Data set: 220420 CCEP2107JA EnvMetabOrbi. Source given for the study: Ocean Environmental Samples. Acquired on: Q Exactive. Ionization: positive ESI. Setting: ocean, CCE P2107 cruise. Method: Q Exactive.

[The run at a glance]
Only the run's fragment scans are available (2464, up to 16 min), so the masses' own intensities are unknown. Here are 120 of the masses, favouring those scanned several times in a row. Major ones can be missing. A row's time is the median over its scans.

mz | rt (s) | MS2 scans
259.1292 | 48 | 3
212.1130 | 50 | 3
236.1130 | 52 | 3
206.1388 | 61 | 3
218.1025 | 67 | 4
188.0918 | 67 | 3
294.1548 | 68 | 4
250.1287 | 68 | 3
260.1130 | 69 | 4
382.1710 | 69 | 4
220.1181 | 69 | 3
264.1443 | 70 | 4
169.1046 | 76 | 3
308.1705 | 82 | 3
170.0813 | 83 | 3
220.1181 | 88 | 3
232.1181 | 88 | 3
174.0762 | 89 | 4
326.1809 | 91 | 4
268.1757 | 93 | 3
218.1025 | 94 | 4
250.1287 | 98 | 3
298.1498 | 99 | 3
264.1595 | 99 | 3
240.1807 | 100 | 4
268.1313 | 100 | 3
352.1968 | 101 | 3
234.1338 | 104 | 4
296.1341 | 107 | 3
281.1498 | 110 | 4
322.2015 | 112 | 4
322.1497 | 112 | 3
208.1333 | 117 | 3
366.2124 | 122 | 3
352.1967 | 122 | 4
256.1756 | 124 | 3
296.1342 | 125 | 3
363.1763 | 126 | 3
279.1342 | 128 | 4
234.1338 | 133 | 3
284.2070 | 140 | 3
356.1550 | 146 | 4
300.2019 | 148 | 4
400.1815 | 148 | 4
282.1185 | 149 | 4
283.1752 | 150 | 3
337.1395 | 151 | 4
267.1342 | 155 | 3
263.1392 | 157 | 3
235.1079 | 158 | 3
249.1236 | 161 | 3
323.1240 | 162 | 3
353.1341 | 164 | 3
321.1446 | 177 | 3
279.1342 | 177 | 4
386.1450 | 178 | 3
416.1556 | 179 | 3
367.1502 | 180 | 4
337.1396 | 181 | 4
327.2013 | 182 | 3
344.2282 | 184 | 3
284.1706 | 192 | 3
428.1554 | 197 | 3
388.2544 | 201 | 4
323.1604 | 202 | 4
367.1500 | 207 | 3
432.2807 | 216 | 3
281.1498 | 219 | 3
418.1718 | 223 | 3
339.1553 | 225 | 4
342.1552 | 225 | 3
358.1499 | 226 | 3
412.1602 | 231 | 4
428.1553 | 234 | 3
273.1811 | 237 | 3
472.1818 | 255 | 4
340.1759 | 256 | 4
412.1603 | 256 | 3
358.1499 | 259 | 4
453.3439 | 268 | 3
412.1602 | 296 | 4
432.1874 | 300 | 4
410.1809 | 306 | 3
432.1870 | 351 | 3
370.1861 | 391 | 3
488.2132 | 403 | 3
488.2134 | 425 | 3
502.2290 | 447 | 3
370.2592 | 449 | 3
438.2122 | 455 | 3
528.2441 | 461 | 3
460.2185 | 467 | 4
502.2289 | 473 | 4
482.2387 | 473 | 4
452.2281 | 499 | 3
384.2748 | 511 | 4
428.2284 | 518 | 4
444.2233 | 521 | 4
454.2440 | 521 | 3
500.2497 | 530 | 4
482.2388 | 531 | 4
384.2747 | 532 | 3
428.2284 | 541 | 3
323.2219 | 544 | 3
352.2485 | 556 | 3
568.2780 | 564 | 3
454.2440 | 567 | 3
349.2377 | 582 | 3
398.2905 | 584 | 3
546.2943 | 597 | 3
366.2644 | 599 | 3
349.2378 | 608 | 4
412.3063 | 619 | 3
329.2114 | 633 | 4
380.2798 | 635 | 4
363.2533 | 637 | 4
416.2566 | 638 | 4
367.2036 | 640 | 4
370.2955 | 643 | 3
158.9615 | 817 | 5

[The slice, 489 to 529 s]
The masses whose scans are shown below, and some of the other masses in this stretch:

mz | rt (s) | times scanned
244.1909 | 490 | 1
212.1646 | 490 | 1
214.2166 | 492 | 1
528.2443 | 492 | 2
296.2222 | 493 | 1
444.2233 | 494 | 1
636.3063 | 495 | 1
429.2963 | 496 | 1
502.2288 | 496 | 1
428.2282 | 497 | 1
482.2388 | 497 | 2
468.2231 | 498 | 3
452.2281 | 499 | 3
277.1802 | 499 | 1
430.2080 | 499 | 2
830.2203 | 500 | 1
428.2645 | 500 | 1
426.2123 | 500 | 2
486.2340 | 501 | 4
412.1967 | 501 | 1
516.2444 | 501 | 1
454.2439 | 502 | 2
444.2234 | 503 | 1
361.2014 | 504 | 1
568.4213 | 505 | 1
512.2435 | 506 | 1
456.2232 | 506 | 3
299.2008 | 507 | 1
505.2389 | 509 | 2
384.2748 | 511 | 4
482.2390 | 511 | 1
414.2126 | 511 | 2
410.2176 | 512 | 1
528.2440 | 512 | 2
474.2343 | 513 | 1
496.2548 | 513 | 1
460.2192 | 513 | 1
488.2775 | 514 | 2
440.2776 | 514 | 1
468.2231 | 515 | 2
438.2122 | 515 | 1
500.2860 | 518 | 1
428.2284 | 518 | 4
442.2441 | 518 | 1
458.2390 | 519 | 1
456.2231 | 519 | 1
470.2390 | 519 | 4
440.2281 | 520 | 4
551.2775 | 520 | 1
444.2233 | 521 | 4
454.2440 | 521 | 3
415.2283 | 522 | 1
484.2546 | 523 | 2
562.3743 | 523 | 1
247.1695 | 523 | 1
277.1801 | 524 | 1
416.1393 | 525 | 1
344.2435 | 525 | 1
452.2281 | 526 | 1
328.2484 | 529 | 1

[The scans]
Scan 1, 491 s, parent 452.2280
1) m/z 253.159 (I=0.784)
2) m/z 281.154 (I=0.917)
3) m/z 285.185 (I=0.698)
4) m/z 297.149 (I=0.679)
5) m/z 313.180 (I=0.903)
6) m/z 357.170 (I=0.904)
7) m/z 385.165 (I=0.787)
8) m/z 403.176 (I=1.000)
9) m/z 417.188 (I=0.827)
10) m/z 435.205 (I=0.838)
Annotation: Likely formula C23H30O8 ([M+NH4]+, ion C23H34NO8+). Class: Prenol lipids.
Peaks:
- 253.159 = C18H21O+ loss of C5H13NO7
- 285.185 = C19H25O2+ loss of C4H9NO6
- 313.180 = C20H25O3+ loss of C3H9NO5
- 357.170 = C21H25O5+
- 385.165 = C22H25O6+
- 403.176 = C22H27O7+

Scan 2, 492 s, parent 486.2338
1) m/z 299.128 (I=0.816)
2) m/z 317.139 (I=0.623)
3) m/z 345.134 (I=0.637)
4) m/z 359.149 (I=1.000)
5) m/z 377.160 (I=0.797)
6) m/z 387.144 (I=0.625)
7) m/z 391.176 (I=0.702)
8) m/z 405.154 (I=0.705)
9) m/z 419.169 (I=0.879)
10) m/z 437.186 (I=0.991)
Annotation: Likely formula C23H32O10 ([M+NH4]+, ion C23H36NO10+).

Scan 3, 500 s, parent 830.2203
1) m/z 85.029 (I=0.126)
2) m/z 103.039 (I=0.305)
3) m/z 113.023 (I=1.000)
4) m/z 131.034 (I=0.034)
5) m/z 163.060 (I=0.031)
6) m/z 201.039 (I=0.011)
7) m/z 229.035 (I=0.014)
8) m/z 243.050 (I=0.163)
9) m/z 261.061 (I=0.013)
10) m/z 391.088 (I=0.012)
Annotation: Small ions: 113.023 C5H5O3+, 103.039 C4H7O3+, 85.029 C4H5O2+.

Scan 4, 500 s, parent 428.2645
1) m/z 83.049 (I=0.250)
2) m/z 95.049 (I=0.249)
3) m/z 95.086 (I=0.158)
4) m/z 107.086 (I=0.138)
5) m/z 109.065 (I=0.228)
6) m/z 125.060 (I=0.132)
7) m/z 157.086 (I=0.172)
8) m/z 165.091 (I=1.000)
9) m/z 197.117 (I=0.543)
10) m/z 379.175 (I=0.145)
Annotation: Likely formula C22H37NO7 ([M+H]+, ion C22H38NO7+).
Peaks:
- 83.049 = C5H7O+
- 95.049 = C6H7O+
- 95.086 = C7H11+
- 107.086 = C8H11+
- 109.065 = C7H9O+
- 125.060 = C7H9O2+
- 157.086 = C8H13O3+
- 165.091 = C10H13O2+
- 197.117 = C11H17O3+

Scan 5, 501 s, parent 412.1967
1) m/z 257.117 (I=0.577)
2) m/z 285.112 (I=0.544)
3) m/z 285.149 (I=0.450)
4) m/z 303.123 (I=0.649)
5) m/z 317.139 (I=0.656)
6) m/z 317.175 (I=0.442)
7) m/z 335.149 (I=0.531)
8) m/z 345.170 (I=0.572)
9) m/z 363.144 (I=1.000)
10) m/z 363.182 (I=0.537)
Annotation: Likely formula C20H26O8 ([M+NH4]+, ion C20H30NO8+).
Peaks:
- 285.112 = C17H17O4+
- 285.149 = C18H21O3+
- 303.123 = C17H19O5+
- 317.139 = C18H21O5+
- 317.175 = C19H25O4+ loss of CH5NO4
- 335.149 = C18H23O6+ loss of C2H7NO2
- 363.144 = C19H23O7+

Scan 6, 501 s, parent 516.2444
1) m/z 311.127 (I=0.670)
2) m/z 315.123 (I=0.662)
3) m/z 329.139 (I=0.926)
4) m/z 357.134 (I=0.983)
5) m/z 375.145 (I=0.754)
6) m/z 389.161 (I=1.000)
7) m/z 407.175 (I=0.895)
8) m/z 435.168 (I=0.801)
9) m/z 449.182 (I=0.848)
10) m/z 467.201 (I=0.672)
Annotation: Ion formula probably C24H38NO11+. Another ion of the same compound would help confirm this.

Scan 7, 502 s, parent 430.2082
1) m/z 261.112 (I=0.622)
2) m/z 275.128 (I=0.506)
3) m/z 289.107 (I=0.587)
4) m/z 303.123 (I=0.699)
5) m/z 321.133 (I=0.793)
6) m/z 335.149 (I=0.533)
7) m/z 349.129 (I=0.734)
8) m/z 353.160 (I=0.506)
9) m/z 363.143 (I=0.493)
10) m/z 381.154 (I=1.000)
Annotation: Likely formula C20H28O9 ([M+NH4]+, ion C20H32NO9+).
Peaks:
- 303.123 = C17H19O5+
- 321.133 = C17H21O6+
- 335.149 = C18H23O6+
- 349.129 = C18H21O7+
- 353.160 = C18H25O7+ loss of C2H7NO2
- 363.143 = C19H23O7+
- 381.154 = C19H25O8+

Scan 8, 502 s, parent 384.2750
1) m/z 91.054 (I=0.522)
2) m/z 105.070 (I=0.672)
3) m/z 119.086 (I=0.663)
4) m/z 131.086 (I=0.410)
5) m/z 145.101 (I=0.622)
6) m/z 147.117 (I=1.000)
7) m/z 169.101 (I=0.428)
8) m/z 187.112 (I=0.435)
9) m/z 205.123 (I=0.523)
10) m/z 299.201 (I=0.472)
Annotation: Likely formula C21H34O5 ([M+NH4]+, ion C21H38NO5+).
Peaks:
- 91.054 = C7H7+
- 105.070 = C8H9+
- 119.086 = C9H11+
- 131.086 = C10H11+
- 145.101 = C11H13+
- 147.117 = C11H15+
- 169.101 = C13H13+
- 187.112 = C13H15O+
- 205.123 = C13H17O2+
- 299.201 = C20H27O2+

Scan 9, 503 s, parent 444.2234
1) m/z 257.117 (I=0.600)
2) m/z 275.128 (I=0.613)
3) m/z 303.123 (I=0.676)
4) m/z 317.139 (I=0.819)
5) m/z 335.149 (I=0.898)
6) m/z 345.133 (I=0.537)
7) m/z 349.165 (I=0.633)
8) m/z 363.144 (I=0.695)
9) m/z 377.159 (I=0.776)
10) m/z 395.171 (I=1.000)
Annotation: Likely formula C21H30O9 ([M+NH4]+, ion C21H34NO9+).
Peaks:
- 317.139 = C18H21O5+
- 335.149 = C18H23O6+
- 345.133 = C19H21O6+
- 349.165 = C19H25O6+
- 363.144 = C19H23O7+
- 377.159 = C20H25O7+
- 395.171 = C20H27O8+

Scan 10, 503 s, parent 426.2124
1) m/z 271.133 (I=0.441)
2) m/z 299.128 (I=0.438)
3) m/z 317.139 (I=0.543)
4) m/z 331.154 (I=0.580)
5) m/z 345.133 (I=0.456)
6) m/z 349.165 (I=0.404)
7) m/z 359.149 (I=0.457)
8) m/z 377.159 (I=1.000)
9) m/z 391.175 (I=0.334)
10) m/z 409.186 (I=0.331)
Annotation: Likely formula C21H28O8 ([M+NH4]+, ion C21H32NO8+).
Peaks:
- 299.128 = C18H19O4+
- 317.139 = C18H21O5+
- 331.154 = C19H23O5+
- 345.133 = C19H21O6+
- 349.165 = C19H25O6+ loss of C2H7NO2
- 359.149 = C20H23O6+
- 377.159 = C20H25O7+
- 391.175 = C21H27O7+ loss of H2O + NH3
- 409.186 = C21H29O8+ loss of NH3

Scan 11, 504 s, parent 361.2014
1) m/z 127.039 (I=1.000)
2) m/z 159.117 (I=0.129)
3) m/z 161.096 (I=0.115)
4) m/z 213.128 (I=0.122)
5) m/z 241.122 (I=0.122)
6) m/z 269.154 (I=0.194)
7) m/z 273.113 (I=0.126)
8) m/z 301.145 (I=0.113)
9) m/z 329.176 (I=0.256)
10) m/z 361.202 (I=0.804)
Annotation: Ion formula C21H29O5+; adduct and structure open.
Peaks:
- 127.039 = C6H7O3+
- 159.117 = C12H15+
- 161.096 = C11H13O+
- 213.128 = C15H17O+ loss of C6H12O4
- 241.122 = C16H17O2+ loss of C5H12O3
- 269.154 = C18H21O2+ loss of C3H8O3
- 273.113 = C16H17O4+ loss of C5H12O
- 301.145 = C18H21O4+ loss of C3H8O
- 329.176 = C20H25O4+ loss of CH4O
- 361.202 = precursor

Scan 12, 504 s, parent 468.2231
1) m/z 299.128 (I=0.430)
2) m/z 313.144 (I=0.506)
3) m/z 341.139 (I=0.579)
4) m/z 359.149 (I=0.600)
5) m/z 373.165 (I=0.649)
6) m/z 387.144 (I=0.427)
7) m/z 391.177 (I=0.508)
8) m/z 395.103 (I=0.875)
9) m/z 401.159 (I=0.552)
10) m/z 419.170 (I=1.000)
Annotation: Likely formula C23H30O9 ([M+NH4]+, ion C23H34NO9+).
Peaks:
- 341.139 = C20H21O5+
- 359.149 = C20H23O6+
- 373.165 = C21H25O6+
- 387.144 = C21H23O7+
- 391.177 = C21H27O7+ loss of C2H7NO2
- 401.159 = C22H25O7+
- 419.170 = C22H27O8+

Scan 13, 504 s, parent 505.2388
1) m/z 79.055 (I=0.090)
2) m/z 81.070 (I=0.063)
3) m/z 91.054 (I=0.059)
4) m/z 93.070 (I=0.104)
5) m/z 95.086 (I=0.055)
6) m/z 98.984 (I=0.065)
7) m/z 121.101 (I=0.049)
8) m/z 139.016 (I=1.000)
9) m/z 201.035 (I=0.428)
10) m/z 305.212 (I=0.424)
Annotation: Small ions: 95.086 C7H11+, 93.070 C7H9+, 91.054 C7H7+, 81.070 C6H9+, 79.055 C6H7+.

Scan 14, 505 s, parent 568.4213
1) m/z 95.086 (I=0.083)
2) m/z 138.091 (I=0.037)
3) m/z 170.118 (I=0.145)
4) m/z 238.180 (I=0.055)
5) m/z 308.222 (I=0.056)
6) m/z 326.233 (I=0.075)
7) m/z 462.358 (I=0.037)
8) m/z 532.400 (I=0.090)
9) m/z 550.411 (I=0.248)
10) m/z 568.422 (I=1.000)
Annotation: Ion formula C32H58NO7+; adduct and structure open.
Peaks:
- 95.086 = C7H11+
- 138.091 = C8H12NO+
- 170.118 = C9H16NO2+
- 238.180 = C14H24NO2+
- 308.222 = C18H30NO3+
- 326.233 = C18H32NO4+
- 462.358 = C28H48NO4+ loss of C4H10O3
- 532.400 = C32H54NO5+ loss of 2 H2O
- 550.411 = C32H56NO6+ loss of H2O
- 568.422 = precursor

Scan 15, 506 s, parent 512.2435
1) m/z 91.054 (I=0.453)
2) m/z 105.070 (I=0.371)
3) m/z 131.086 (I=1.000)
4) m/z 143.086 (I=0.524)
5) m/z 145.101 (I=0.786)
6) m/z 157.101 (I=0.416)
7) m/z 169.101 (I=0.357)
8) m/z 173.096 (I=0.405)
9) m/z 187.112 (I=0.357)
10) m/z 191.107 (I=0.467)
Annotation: Formula candidates: C32H34NO5+ 0.84. The first would be C32H33NO5 as [M+H]+. Assuming C32H34NO5+: fragment formulas: 191.107 C12H15O2+, 187.112 C13H15O+, 173.096 C12H13O+, 169.101 C13H13+, 157.101 C12H13+, 145.101 C11H13+, 143.086 C11H11+, 131.086 C10H11+, 105.070 C8H9+, 91.054 C7H7+.

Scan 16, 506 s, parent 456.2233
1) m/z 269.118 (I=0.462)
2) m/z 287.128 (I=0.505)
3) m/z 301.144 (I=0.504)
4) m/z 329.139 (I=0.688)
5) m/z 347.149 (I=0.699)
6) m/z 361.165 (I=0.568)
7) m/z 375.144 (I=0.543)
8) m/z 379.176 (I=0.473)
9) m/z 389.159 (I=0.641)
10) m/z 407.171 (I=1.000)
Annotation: Likely formula C22H30O9 ([M+NH4]+, ion C22H34NO9+).
Peaks:
- 329.139 = C19H21O5+
- 347.149 = C19H23O6+
- 361.165 = C20H25O6+
- 375.144 = C20H23O7+
- 379.176 = C20H27O7+ loss of C2H7NO2
- 389.159 = C21H25O7+
- 407.171 = C21H27O8+

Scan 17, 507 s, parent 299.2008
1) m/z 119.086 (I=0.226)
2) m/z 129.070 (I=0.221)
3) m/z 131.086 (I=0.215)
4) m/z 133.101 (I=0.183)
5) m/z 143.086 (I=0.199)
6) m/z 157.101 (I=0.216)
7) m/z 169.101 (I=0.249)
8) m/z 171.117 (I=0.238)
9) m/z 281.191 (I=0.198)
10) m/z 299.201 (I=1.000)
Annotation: Ion formula C20H27O2+; adduct and structure open.
Peaks:
- 119.086 = C9H11+ loss of C11H16O2
- 129.070 = C10H9+ loss of C10H18O2
- 131.086 = C10H11+ loss of C10H16O2
- 133.101 = C10H13+ loss of C10H14O2
- 143.086 = C11H11+ loss of C9H16O2
- 157.101 = C12H13+ loss of C8H14O2
- 169.101 = C13H13+ loss of C7H14O2
- 171.117 = C13H15+ loss of C7H12O2
- 281.191 = C20H25O+ loss of H2O
- 299.201 = precursor

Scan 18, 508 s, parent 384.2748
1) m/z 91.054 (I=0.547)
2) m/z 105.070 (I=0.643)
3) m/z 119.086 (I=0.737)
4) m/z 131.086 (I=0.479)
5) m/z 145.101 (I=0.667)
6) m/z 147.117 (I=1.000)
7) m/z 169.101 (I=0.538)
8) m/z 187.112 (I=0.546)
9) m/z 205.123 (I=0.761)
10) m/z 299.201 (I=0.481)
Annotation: Likely formula C21H34O5 ([M+NH4]+, ion C21H38NO5+).
Peaks:
- 91.054 = C7H7+
- 105.070 = C8H9+
- 119.086 = C9H11+
- 131.086 = C10H11+
- 145.101 = C11H13+
- 147.117 = C11H15+
- 169.101 = C13H13+
- 187.112 = C13H15O+
- 205.123 = C13H17O2+
- 299.201 = C20H27O2+

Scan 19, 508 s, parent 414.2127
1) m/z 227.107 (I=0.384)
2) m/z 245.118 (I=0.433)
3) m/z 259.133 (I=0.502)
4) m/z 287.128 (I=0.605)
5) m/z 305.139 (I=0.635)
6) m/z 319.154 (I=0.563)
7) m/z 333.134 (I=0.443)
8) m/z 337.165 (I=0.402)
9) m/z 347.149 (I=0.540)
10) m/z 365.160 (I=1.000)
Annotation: Likely formula C20H28O8 ([M+NH4]+, ion C20H32NO8+).
Peaks:
- 227.107 = C15H15O2+
- 287.128 = C17H19O4+
- 305.139 = C17H21O5+
- 319.154 = C18H23O5+
- 333.134 = C18H21O6+
- 337.165 = C18H25O6+ loss of C2H7NO2
- 347.149 = C19H23O6+
- 365.160 = C19H25O7+

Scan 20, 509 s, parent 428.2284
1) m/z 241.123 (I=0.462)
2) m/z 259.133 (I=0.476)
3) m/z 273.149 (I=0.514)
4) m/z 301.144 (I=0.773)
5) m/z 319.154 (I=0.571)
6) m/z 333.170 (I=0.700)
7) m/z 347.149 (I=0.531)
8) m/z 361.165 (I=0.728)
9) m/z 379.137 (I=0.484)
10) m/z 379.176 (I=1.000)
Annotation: Likely formula C21H30O8 ([M+NH4]+, ion C21H34NO8+).
Peaks:
- 301.144 = C18H21O4+
- 319.154 = C18H23O5+
- 333.170 = C19H25O5+
- 347.149 = C19H23O6+
- 361.165 = C20H25O6+
- 379.176 = C20H27O7+

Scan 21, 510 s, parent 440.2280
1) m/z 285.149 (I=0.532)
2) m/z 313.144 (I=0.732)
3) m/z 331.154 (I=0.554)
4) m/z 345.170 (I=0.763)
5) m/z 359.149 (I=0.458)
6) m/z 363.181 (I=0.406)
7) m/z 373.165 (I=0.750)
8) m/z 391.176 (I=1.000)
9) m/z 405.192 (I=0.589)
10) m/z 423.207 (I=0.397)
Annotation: Likely formula C22H30O8 ([M+NH4]+, ion C22H34NO8+).
Peaks:
- 313.144 = C19H21O4+
- 331.154 = C19H23O5+
- 345.170 = C20H25O5+
- 359.149 = C20H23O6+
- 363.181 = C20H27O6+ loss of C2H7NO2
- 373.165 = C21H25O6+
- 391.176 = C21H27O7+
- 405.192 = C22H29O7+ loss of H2O + NH3

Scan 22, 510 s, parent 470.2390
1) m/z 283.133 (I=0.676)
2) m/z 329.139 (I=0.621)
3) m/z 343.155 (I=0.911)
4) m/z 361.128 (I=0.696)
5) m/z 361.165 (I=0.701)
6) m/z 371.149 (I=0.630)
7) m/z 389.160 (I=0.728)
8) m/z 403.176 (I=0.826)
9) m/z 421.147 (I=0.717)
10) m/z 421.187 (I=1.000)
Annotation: Ion formula C23H36NO9+; adduct and structure open.
Peaks:
- 343.155 = C20H23O5+
- 361.165 = C20H25O6+
- 371.149 = C21H23O6+
- 389.160 = C21H25O7+
- 403.176 = C22H27O7+
- 421.187 = C22H29O8+

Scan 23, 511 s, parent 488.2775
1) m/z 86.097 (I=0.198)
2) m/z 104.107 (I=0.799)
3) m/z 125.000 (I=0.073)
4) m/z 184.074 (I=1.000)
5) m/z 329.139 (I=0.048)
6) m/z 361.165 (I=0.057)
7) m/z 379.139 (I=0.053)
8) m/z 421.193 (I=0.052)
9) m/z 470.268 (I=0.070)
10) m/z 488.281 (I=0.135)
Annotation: lysophosphatidylcholine; LPC 16:4; C24H42NO7P; [M+H]+. Double-bond position and branching are not determined.
Peaks:
- 86.097 = C5H12N+
- 104.107 = C5H14NO+
- 125.000 = C2H6O4P+
- 184.074 = C5H15NO4P+
- 470.268 = C24H41NO6P+ loss of H2O
- 488.281 = precursor

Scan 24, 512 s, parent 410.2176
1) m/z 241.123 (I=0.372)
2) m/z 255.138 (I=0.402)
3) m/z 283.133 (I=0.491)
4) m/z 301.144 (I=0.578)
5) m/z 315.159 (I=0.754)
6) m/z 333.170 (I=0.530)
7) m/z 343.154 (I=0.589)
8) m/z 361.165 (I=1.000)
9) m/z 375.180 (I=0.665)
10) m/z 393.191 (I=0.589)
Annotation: Likely formula C21H28O7 ([M+NH4]+, ion C21H32NO7+).
Peaks:
- 283.133 = C18H19O3+
- 301.144 = C18H21O4+
- 315.159 = C19H23O4+
- 333.170 = C19H25O5+ loss of C2H7NO2
- 343.154 = C20H23O5+
- 361.165 = C20H25O6+
- 375.180 = C21H27O6+ loss of H2O + NH3
- 393.191 = C21H29O7+ loss of NH3

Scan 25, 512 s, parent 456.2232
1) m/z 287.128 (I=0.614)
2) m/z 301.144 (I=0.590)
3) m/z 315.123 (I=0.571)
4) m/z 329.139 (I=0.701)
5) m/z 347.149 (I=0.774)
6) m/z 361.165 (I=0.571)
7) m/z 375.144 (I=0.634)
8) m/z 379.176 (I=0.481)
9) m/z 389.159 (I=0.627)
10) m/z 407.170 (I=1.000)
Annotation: Likely formula C22H30O9 ([M+NH4]+, ion C22H34NO9+).
Peaks:
- 329.139 = C19H21O5+
- 347.149 = C19H23O6+
- 361.165 = C20H25O6+
- 375.144 = C20H23O7+
- 379.176 = C20H27O7+ loss of C2H7NO2
- 389.159 = C21H25O7+
- 407.170 = C21H27O8+

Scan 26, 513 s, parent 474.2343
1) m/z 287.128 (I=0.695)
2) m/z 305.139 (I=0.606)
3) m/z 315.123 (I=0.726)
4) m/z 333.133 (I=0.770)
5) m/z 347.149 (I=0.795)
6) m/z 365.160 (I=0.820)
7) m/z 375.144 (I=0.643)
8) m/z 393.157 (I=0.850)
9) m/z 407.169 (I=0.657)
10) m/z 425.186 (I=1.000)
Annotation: Ion formula probably C22H36NO10+.

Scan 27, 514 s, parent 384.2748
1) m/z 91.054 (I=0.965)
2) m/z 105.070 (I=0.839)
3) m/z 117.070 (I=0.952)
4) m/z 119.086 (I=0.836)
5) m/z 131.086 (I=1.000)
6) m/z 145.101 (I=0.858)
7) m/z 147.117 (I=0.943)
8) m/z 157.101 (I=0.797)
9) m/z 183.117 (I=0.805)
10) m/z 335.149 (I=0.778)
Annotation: Likely formula C21H34O5 ([M+NH4]+, ion C21H38NO5+).
Peaks:
- 91.054 = C7H7+
- 105.070 = C8H9+
- 117.070 = C9H9+
- 119.086 = C9H11+
- 131.086 = C10H11+
- 145.101 = C11H13+
- 147.117 = C11H15+
- 157.101 = C12H13+
- 183.117 = C14H15+

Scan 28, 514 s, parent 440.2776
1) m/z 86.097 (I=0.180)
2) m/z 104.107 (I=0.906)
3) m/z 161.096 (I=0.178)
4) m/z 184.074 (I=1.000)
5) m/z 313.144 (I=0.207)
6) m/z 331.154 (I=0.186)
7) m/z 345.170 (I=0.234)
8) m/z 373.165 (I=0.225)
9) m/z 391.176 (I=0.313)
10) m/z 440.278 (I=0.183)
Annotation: Fragments are those of a lysophosphatidylcholine. Mass fits LPC 12:0, C20H42NO7P, as [M+H]+.
Peaks:
- 86.097 = C5H12N+
- 104.107 = C5H14NO+
- 161.096 = C11H13O+
- 184.074 = C5H15NO4P+
- 440.278 = precursor

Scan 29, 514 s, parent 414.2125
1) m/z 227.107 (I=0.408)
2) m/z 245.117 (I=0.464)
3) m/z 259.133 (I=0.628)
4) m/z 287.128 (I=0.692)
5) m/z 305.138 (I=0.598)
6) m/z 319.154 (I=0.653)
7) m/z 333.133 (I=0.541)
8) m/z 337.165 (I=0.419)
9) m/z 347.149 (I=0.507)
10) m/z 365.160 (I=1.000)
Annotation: Likely formula C20H28O8 ([M+NH4]+, ion C20H32NO8+).
Peaks:
- 227.107 = C15H15O2+
- 287.128 = C17H19O4+
- 305.138 = C17H21O5+
- 319.154 = C18H23O5+
- 333.133 = C18H21O6+
- 337.165 = C18H25O6+ loss of C2H7NO2
- 347.149 = C19H23O6+
- 365.160 = C19H25O7+

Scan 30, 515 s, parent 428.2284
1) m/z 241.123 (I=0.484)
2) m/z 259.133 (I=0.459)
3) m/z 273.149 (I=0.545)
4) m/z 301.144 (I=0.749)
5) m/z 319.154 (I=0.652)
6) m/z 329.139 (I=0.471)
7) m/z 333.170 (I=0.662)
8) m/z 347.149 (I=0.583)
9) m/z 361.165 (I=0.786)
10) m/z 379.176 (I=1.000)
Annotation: Likely formula C21H30O8 ([M+NH4]+, ion C21H34NO8+).
Peaks:
- 301.144 = C18H21O4+
- 319.154 = C18H23O5+
- 329.139 = C19H21O5+
- 333.170 = C19H25O5+
- 347.149 = C19H23O6+
- 361.165 = C20H25O6+
- 379.176 = C20H27O7+

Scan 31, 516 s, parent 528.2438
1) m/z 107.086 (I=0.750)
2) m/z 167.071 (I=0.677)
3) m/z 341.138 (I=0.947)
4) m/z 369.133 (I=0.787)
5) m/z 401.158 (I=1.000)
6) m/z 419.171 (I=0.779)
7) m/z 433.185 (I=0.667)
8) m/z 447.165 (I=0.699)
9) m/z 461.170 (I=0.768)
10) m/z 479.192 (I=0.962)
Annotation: Ion formula probably C25H38NO11+.
Peaks:
- 107.086 = C8H11+
- 167.071 = C9H11O3+
- 419.171 = C22H27O8+
- 433.185 = C23H29O8+
- 447.165 = C23H27O9+
- 479.192 = C24H31O10+

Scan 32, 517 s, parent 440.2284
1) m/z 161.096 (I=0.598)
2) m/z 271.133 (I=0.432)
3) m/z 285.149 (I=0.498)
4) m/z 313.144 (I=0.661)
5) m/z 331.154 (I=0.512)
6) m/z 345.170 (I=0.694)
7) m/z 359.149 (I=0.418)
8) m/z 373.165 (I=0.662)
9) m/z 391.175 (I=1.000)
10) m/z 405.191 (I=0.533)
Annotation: Likely formula C22H30O8 ([M+NH4]+, ion C22H34NO8+).
Peaks:
- 161.096 = C11H13O+
- 313.144 = C19H21O4+
- 331.154 = C19H23O5+
- 345.170 = C20H25O5+
- 359.149 = C20H23O6+
- 373.165 = C21H25O6+
- 391.175 = C21H27O7+
- 405.191 = C22H29O7+ loss of H2O + NH3

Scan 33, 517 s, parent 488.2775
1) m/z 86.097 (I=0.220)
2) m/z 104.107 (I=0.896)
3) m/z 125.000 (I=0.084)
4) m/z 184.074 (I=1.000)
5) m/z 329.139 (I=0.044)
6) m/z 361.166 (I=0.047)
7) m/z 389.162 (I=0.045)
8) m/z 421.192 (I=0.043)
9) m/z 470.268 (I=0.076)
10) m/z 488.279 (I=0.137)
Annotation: Level 3: LPC 16:4 | C24H42NO7P | [M+H]+.
Peaks:
- 86.097 = C5H12N+
- 104.107 = C5H14NO+
- 125.000 = C2H6O4P+
- 184.074 = C5H15NO4P+
- 470.268 = C24H41NO6P+ loss of H2O
- 488.279 = precursor

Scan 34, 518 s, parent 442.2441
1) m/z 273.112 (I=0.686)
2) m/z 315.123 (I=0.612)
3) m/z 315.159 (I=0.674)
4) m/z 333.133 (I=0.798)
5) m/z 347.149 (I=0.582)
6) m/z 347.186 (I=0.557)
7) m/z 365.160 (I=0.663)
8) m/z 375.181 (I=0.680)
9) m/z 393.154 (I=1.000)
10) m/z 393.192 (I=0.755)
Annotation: Likely formula C22H32O8 ([M+NH4]+, ion C22H36NO8+). Some main peaks are unassigned, so the spectrum may be mixed.

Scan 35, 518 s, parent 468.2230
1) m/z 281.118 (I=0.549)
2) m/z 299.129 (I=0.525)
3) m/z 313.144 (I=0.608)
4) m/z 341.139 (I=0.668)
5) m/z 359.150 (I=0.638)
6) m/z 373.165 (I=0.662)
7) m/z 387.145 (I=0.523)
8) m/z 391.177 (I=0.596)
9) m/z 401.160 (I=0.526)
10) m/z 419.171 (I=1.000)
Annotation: Likely formula C23H30O9 ([M+NH4]+, ion C23H34NO9+).

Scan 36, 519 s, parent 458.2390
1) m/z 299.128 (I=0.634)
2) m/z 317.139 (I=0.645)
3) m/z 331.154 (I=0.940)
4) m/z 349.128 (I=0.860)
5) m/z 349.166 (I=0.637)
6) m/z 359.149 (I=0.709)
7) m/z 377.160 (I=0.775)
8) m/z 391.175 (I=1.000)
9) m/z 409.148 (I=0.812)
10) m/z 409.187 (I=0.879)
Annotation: Likely calcium adduct ion: CaC17H39N4O6Na+.

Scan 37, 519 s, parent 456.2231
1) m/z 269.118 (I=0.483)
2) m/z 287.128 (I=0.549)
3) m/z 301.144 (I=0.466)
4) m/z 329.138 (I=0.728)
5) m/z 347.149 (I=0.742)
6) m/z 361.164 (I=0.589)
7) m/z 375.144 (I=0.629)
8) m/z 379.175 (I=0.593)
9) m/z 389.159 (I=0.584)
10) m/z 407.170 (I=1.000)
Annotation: Likely formula C22H30O9 ([M+NH4]+, ion C22H34NO9+).
Peaks:
- 329.138 = C19H21O5+
- 347.149 = C19H23O6+
- 361.164 = C20H25O6+
- 375.144 = C20H23O7+
- 379.175 = C20H27O7+ loss of C2H7NO2
- 389.159 = C21H25O7+
- 407.170 = C21H27O8+

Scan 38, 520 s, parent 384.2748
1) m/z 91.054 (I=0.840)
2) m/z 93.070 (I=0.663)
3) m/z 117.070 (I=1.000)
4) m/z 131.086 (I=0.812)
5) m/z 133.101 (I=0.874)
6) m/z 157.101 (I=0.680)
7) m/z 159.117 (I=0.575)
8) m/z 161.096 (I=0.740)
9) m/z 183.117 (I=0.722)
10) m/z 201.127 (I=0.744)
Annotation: Likely formula C21H34O5 ([M+NH4]+, ion C21H38NO5+).
Peaks:
- 91.054 = C7H7+
- 93.070 = C7H9+
- 117.070 = C9H9+
- 131.086 = C10H11+
- 133.101 = C10H13+
- 157.101 = C12H13+
- 159.117 = C12H15+
- 161.096 = C11H13O+
- 183.117 = C14H15+
- 201.127 = C14H17O+

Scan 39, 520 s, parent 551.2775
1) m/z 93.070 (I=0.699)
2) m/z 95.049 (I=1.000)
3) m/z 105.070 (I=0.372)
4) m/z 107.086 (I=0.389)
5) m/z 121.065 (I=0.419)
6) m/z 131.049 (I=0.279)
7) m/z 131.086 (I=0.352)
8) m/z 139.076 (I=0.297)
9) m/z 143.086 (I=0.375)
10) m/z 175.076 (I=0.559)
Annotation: Small ions: 143.086 C11H11+, 139.076 C8H11O2+, 131.086 C10H11+, 121.065 C8H9O+, 107.086 C8H11+, 105.070 C8H9+, 95.049 C6H7O+, 93.070 C7H9+. Formula candidates: C29H44O8P+ 0.29. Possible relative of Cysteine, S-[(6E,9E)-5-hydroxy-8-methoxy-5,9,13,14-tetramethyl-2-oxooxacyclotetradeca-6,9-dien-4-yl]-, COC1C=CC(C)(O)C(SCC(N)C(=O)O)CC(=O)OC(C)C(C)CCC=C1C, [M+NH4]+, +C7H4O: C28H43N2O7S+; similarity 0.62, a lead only.

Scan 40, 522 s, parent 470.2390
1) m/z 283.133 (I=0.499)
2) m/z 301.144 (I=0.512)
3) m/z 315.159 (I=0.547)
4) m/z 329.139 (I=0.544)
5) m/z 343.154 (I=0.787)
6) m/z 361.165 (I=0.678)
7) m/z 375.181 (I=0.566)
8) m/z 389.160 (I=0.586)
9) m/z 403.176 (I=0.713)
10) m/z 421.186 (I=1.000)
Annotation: Ion formula C23H36NO9+; adduct and structure open.
Peaks:
- 343.154 = C20H23O5+
- 361.165 = C20H25O6+
- 375.181 = C21H27O6+
- 389.160 = C21H25O7+
- 403.176 = C22H27O7+
- 421.186 = C22H29O8+

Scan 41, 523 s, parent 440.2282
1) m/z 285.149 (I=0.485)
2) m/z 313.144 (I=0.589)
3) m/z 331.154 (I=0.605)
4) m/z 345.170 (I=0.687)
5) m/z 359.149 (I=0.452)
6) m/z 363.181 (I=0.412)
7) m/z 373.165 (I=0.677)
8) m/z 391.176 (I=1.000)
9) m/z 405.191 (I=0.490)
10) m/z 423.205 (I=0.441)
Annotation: Likely formula C22H30O8 ([M+NH4]+, ion C22H34NO8+).
Peaks:
- 313.144 = C19H21O4+
- 331.154 = C19H23O5+
- 345.170 = C20H25O5+
- 359.149 = C20H23O6+
- 363.181 = C20H27O6+ loss of C2H7NO2
- 373.165 = C21H25O6+
- 391.176 = C21H27O7+
- 405.191 = C22H29O7+ loss of H2O + NH3

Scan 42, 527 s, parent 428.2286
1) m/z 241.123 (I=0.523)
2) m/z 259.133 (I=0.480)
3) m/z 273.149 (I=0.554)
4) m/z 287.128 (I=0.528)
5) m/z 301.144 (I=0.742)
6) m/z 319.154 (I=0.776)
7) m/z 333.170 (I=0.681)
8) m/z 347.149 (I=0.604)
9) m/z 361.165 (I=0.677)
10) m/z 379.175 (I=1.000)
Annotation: Likely formula C21H30O8 ([M+NH4]+, ion C21H34NO8+).
Peaks:
- 301.144 = C18H21O4+
- 319.154 = C18H23O5+
- 333.170 = C19H25O5+
- 347.149 = C19H23O6+
- 361.165 = C20H25O6+
- 379.175 = C20H27O7+

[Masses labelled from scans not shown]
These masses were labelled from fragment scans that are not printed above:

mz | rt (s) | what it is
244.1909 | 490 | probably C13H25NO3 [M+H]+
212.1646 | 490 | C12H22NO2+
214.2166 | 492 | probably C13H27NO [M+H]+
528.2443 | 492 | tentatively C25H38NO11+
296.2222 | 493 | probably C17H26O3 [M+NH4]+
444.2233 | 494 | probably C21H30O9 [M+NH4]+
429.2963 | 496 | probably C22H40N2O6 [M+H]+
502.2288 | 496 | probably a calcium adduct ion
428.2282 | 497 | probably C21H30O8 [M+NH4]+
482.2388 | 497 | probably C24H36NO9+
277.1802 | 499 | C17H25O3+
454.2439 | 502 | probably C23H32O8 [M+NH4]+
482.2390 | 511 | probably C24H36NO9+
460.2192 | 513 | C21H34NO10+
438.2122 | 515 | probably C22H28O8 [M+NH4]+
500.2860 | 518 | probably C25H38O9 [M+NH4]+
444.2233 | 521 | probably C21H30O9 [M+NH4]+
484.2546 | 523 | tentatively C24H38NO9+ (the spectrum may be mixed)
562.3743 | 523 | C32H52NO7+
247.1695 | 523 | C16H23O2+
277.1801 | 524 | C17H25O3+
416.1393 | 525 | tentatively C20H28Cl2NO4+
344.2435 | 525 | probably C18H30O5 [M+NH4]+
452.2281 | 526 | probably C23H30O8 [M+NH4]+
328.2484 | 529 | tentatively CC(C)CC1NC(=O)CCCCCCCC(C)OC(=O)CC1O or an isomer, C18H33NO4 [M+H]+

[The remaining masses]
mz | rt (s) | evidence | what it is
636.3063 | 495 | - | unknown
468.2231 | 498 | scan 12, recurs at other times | probably C23H30O9 [M+NH4]+ (perhaps background, or a peak's tail)
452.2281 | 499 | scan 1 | probably C23H30O8 [M+NH4]+
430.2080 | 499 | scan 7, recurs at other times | probably C20H28O9 [M+NH4]+ (perhaps background, or a peak's tail)
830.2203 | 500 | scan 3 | unknown
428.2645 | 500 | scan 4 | probably C22H37NO7 [M+H]+
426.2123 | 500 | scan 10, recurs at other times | probably C21H28O8 [M+NH4]+ (perhaps background, or a peak's tail)
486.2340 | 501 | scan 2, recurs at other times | probably C23H32O10 [M+NH4]+ (perhaps background, or a peak's tail)
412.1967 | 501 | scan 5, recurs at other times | probably C20H26O8 [M+NH4]+ (perhaps background, or a peak's tail)
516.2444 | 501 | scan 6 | tentatively C24H38NO11+
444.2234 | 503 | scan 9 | probably C21H30O9 [M+NH4]+
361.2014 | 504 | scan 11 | C21H29O5+
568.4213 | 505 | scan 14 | C32H58NO7+
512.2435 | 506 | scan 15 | unknown
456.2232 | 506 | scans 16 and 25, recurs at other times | probably C22H30O9 [M+NH4]+ (perhaps background, or a peak's tail)
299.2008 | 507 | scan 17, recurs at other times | C20H27O2+ (perhaps background, or a peak's tail)
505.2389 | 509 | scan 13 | unknown
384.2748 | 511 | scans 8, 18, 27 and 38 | probably C21H34O5 [M+NH4]+
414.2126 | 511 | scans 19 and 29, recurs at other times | probably C20H28O8 [M+NH4]+ (perhaps background, or a peak's tail)
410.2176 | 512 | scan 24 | probably C21H28O7 [M+NH4]+
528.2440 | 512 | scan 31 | tentatively C25H38NO11+
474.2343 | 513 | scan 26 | tentatively C22H36NO10+
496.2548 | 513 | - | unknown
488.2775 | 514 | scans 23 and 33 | LPC 16:4, C24H42NO7P [M+H]+
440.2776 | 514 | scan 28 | LPC 12:0, C20H42NO7P [M+H]+
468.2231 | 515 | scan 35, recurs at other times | probably C23H30O9 [M+NH4]+ (perhaps background, or a peak's tail)
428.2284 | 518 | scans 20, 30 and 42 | probably C21H30O8 [M+NH4]+
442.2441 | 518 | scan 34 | probably C22H32O8 [M+NH4]+ (the spectrum may be mixed)
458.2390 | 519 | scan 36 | probably a calcium adduct ion
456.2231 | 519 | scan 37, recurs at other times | probably C22H30O9 [M+NH4]+ (perhaps background, or a peak's tail)
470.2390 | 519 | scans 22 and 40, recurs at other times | C23H36NO9+ (perhaps background, or a peak's tail)
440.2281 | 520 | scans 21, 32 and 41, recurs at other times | probably C22H30O8 [M+NH4]+ (perhaps background, or a peak's tail)
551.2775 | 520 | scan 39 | unknown
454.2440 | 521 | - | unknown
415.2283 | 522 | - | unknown